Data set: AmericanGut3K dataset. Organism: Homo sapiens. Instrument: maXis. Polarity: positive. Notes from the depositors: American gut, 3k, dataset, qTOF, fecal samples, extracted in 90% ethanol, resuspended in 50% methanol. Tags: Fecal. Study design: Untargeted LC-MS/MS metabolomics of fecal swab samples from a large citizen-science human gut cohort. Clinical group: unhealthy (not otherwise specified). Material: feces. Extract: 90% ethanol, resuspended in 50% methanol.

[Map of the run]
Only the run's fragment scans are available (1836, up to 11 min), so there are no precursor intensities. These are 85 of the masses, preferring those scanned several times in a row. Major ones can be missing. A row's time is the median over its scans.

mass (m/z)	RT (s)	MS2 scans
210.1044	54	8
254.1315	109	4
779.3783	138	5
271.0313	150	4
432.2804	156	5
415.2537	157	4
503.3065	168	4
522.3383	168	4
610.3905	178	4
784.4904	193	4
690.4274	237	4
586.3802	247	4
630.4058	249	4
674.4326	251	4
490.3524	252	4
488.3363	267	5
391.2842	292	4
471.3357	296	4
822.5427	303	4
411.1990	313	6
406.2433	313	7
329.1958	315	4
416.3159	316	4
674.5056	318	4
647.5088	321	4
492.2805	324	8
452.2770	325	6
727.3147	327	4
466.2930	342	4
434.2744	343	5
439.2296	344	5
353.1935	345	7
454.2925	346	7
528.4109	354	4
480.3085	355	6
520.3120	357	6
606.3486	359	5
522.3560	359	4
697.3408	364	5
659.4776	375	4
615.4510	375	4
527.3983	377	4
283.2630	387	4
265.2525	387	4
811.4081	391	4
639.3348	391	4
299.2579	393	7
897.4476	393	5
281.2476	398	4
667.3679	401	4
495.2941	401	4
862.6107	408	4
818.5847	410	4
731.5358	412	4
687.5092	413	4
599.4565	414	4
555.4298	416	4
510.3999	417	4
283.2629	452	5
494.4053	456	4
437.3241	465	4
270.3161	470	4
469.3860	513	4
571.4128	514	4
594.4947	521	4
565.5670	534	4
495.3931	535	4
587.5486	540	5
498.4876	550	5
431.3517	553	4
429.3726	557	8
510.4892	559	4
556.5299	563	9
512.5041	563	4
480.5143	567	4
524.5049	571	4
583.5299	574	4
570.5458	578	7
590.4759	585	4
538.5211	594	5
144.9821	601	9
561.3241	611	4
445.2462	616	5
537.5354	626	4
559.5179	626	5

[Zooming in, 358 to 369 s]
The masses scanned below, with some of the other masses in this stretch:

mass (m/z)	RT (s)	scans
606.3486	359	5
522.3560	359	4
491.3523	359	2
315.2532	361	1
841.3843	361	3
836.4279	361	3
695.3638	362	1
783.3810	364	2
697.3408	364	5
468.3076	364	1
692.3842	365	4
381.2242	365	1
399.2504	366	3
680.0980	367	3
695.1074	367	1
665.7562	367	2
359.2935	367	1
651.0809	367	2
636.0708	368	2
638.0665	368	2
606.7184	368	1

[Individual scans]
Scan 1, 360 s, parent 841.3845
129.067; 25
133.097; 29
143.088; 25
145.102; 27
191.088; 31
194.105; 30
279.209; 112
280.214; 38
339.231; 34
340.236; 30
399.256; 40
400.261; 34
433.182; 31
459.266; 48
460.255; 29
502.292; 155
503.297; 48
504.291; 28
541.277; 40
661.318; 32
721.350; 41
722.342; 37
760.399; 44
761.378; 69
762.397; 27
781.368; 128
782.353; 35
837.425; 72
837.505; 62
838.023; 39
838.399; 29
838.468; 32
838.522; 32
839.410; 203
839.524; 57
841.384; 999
Tentative composition C41H54N8NaO10+. A better scan would help confirm this. (p = 0.79).
Assigned peaks:
133.097 C5H13N2O2+
145.102 C11H13+
194.105 C10H14N2O2+•
760.399 C40H54N7O8+ (loss of CNNaO2)
782.353 C41H48N7O9+
841.384 precursor

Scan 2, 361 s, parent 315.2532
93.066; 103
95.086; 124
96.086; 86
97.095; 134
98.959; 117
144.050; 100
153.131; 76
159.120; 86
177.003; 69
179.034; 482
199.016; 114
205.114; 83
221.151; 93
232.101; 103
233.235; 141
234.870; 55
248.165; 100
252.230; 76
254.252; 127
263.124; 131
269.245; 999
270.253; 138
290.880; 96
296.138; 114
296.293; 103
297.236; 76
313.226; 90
C18H35O4+; most likely C18H34O4 as [M+H]+. No structure assigned. Much of the strong signal is not assigned to this ion.

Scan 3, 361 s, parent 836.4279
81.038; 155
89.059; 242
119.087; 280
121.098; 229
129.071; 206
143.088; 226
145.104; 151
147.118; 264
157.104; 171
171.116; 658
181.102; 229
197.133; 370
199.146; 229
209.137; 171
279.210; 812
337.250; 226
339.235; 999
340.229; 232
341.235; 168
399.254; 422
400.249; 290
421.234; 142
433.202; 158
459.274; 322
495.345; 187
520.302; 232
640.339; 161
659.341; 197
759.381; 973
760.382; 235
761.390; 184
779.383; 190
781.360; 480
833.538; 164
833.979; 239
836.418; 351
Tentative composition C39H66NO18+. (p = 0.58).
Assigned peaks:
89.059 C4H9O2+
171.116 C13H15+
197.133 C15H17+
209.137 C9H21O5+
279.210 C21H27+
337.250 C24H33O+
339.235 C16H35O7+
341.235 C22H31NO2+•
400.249 C24H34NO4+
459.274 C27H39O6+
520.302 C29H44O8+•
640.339 C25H54NO17+ (loss of C14H12O)
659.341 C36H51O11+
759.381 C37H59O16+ (loss of C2H7NO2)
761.390 C37H61O16+ (loss of C2H5NO2)
836.418 precursor

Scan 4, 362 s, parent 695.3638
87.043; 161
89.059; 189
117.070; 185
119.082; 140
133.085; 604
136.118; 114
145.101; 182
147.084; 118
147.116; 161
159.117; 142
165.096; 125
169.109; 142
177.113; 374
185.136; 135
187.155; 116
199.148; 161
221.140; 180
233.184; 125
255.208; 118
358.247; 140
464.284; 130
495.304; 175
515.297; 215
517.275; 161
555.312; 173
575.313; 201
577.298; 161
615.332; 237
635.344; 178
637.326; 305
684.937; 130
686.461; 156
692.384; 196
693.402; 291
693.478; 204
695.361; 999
Tentative composition C36H55O13+.

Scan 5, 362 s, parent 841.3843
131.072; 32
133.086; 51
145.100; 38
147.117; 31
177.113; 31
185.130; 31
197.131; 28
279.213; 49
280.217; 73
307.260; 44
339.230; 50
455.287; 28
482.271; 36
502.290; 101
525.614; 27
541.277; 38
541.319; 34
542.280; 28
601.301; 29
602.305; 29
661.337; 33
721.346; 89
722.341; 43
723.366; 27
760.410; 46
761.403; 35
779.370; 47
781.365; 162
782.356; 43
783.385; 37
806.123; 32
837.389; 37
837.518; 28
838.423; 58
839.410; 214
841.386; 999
Tentative composition C41H54N8NaO10+. A better scan would help confirm this. (p = 0.78).
Assigned peaks:
147.117 C11H15+
197.131 C15H17+
279.213 C10H27N6O3+
782.356 C40H51N6NaO9+•
783.385 C41H51N8O8+
841.386 precursor

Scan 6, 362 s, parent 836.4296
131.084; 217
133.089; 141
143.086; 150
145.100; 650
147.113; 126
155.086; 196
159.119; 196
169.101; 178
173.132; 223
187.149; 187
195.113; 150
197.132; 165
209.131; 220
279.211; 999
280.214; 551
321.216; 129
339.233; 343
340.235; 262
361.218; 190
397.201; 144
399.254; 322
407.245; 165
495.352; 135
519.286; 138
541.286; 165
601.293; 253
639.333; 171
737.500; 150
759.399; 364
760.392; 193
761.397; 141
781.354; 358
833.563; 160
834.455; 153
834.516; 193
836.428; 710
Tentative composition C39H66NO18+. This ion alone may not settle the call. (p = 0.52).
Assigned peaks:
143.086 C11H11+
145.100 C11H13+
155.086 C12H11+
169.101 C13H13+
173.132 C13H17+
187.149 C14H19+
197.132 C15H17+
209.131 C16H17+
279.211 C21H27+
339.233 C23H31O2+
361.218 C25H29O2+
397.201 C24H29O5+
399.254 C25H35O4+
495.352 C25H51O9+
541.286 C24H45O13+
639.333 C33H51O12+ (loss of C6H15NO6)
759.399 C34H63O18+ (loss of C5H3N)
760.392 C33H62NO18+ (loss of C6H4)
761.397 C37H61O16+ (loss of C2H5NO2)
836.428 precursor

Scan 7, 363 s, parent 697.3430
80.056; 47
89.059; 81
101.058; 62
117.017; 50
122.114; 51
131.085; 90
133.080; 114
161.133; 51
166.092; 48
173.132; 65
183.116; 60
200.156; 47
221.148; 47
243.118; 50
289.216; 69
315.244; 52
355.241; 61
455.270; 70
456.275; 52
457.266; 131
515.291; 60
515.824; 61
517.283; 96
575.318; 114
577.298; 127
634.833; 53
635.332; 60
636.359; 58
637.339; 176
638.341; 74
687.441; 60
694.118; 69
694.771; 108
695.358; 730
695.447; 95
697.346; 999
Low-mass fragments fit 173.132 C13H17+, 161.133 C12H17+, 131.085 C10H11+, 89.059 C4H9O2+.

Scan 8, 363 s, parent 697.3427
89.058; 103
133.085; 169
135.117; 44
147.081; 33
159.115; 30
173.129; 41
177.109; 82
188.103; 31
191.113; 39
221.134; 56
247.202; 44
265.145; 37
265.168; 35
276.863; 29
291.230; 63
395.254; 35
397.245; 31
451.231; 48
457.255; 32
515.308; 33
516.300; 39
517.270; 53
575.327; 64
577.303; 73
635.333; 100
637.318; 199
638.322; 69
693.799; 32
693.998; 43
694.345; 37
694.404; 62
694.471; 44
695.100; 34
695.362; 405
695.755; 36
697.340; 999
Tentative composition C33H54NaO14+. A better scan would help confirm this.

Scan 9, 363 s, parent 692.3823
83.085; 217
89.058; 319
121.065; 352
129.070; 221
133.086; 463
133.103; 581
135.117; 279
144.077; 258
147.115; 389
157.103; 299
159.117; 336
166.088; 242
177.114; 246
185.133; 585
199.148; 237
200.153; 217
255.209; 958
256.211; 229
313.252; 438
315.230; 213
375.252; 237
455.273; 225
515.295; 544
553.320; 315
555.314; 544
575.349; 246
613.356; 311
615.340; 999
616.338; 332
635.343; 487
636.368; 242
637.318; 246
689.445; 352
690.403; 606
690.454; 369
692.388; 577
Tentative composition C33H58NO14+. A better scan would help confirm this. (p = 0.78).
Assigned peaks:
83.085 C6H11+
121.065 C8H9O+
129.070 C10H9+
133.086 C6H13O3+
135.117 C10H15+
159.117 C12H15+
185.133 C14H17+
199.148 C15H19+
255.209 C19H27+
313.252 C22H33O+
315.230 C21H31O2+
375.252 C23H35O4+
553.320 C26H49O12+ (loss of C7H9NO2)
555.314 C29H47O10+ (loss of C4H11NO4)
613.356 C32H53O11+ (loss of CH5NO3)
615.340 C31H51O12+ (loss of C2H7NO2)
636.368 C31H56O13+•
692.388 precursor

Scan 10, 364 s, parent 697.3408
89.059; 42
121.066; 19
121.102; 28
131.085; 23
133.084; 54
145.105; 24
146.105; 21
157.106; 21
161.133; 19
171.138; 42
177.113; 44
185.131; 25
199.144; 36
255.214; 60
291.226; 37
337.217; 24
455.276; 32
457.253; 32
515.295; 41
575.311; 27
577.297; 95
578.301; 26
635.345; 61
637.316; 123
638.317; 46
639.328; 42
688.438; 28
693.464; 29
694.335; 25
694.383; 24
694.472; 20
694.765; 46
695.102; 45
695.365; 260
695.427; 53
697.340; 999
Tentative composition C33H54NaO14+.

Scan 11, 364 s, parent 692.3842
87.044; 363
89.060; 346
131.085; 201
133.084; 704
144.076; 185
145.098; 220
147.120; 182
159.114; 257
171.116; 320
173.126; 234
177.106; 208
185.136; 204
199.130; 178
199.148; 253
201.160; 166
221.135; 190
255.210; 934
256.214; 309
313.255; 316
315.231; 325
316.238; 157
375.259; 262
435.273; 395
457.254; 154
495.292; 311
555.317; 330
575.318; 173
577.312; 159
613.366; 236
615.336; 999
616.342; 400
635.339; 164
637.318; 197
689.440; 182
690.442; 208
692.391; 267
Tentative composition C33H58NO14+. A better scan would help confirm this. (p = 0.81).
Assigned peaks:
87.044 C4H7O2+
89.060 C4H9O2+
131.085 C10H11+
171.116 C13H15+
199.148 C15H19+
255.210 C19H27+
315.231 C21H31O2+
316.238 C21H32O2+•
435.273 C25H39O6+
495.292 C27H43O8+ (loss of C6H15NO6)
555.317 C29H47O10+ (loss of C4H11NO4)
575.318 C32H47O9+
577.312 C27H47NO12+•
615.336 C31H51O12+ (loss of C2H7NO2)
616.342 C31H52O12+•
692.391 precursor

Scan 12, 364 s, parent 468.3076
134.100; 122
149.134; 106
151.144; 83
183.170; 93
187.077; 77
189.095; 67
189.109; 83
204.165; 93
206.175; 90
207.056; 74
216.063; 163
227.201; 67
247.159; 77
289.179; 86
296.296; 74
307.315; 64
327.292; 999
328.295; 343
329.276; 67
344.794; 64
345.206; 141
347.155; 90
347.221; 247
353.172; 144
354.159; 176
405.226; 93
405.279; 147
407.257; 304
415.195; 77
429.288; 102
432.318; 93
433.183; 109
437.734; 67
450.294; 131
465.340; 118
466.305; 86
Ion formula C22H47NO7P+; adduct and structure open.

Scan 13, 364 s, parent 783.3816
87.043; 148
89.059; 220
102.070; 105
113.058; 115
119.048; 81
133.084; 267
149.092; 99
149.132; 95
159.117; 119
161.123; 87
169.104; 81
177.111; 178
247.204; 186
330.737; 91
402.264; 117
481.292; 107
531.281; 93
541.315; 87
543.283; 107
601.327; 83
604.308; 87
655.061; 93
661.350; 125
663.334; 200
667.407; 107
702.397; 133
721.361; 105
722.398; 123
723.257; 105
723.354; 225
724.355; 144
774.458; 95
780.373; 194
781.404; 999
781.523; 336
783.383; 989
Low-mass fragments fit 159.117 C12H15+, 149.132 C11H17+, 89.059 C4H9O2+. Often a marker: 89.059 (polyethylene glycol unit); isomers are possible.

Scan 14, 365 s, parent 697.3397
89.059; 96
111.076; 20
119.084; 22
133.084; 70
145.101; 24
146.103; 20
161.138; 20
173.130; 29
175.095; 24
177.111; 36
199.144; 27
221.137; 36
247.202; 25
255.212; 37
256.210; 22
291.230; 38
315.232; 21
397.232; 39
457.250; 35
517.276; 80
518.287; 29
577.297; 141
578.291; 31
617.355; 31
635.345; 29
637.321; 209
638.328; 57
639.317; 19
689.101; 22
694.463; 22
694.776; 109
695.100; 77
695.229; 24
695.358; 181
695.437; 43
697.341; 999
Tentative composition C33H54NaO14+. A better scan would help confirm this. (p = 0.81).
Assigned peaks:
89.059 C4H9O2+
119.084 C9H11+
145.101 C11H13+
221.137 C10H21O5+
247.202 C15H28NaO+
315.232 C21H31O2+
397.232 C23H34NaO4+
517.276 C27H42NaO8+ (loss of C6H12O6)
518.287 C27H43NaO8+•
617.355 C31H53O12+ (loss of C2HNaO2)
697.341 precursor

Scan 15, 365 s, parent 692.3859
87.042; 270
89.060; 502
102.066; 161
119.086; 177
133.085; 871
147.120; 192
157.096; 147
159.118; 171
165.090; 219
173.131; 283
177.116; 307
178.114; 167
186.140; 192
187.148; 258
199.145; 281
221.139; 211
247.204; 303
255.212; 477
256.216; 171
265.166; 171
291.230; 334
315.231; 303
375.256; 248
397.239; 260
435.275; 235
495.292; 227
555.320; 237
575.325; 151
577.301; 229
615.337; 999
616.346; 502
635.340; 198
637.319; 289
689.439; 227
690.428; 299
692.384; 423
Tentative composition C33H58NO14+. (p = 0.65).
Assigned peaks:
89.060 C4H9O2+
119.086 C9H11+
133.085 C6H13O3+
165.090 C10H13O2+
186.140 C14H18+•
187.148 C14H19+
221.139 C10H21O5+
247.204 C17H27O+
255.212 C19H27+
265.166 C15H23NO3+•
291.230 C19H31O2+
315.231 C21H31O2+
375.256 C26H33NO+•
435.275 C25H39O6+
495.292 C27H43O8+ (loss of C6H15NO6)
555.320 C32H45NO7+•
575.325 C25H51O14+ (loss of C8H7N)
577.301 C31H45O10+
615.337 C31H51O12+ (loss of C2H7NO2)
616.346 C31H52O12+•
692.384 precursor

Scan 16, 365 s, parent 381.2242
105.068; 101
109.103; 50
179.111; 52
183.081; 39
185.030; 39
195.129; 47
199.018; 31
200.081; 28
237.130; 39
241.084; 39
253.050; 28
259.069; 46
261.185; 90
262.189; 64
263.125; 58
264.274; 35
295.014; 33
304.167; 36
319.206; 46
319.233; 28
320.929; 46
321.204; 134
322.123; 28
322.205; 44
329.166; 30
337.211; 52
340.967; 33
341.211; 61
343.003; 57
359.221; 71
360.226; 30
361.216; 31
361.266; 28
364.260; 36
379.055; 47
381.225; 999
Tentative composition C19H34NaO6+. A better scan would help confirm this.

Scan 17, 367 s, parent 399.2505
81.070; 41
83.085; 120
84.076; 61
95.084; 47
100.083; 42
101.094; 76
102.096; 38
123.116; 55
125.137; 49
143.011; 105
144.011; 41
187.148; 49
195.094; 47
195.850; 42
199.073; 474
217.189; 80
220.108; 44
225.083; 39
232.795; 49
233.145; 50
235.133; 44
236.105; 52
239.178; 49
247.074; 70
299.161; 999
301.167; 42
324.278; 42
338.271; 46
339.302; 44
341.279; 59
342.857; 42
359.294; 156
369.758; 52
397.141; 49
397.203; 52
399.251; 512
Tentatively Tri(butoxyethyl)phosphate, CCCCOCCOP(=O)(OCCOCCCC)OCCOCCCC (C18H39O7P, [M+H]+). (p = 0.57).
Assigned peaks:
81.070 C6H9+
83.085 C6H11+
95.084 C7H11+
123.116 C9H15+
187.148 C14H19+
199.073 C6H16O5P+
239.178 C11H28O3P+ (loss of C7H12O4)
299.161 C12H28O6P+ (loss of C6H12O)
399.251 precursor
Candidates for C18H39O7P [M+H]+, with the chance of each:
Tri(butoxyethyl)phosphate, CCCCOCCOP(=O)(OCCOCCCC)OCCOCCCC 0.71
tris[1-(2-methylpropoxy)ethyl] phosphate, CC(C)COC(C)OP(=O)(OC(C)OCC(C)C)OC(C)OCC(C)C 0.06
none of these 0.23

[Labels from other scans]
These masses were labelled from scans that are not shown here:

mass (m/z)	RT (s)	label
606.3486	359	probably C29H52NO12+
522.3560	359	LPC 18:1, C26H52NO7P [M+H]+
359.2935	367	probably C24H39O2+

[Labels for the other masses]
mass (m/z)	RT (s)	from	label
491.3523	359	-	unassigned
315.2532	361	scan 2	probably C18H34O4 [M+H]+ (the spectrum may be mixed)
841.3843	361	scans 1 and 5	tentatively C41H54N8NaO10+
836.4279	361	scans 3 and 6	tentatively C39H66NO18+
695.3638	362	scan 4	tentatively C36H55O13+
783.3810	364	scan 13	unassigned
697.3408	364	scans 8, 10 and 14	tentatively C33H54NaO14+
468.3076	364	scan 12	probably C22H47NO7P+
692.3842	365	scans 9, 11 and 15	tentatively C33H58NO14+
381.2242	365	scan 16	tentatively C19H34NaO6+
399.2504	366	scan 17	tentatively Tri(butoxyethyl)phosphate, C18H39O7P [M+H]+, usually a lab contaminant
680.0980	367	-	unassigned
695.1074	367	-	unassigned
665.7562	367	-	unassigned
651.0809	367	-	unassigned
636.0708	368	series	likely an ethoxylated polymer, in a series with steps of C2H4O
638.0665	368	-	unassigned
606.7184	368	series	likely an ethoxylated polymer, in a series with steps of C2H4O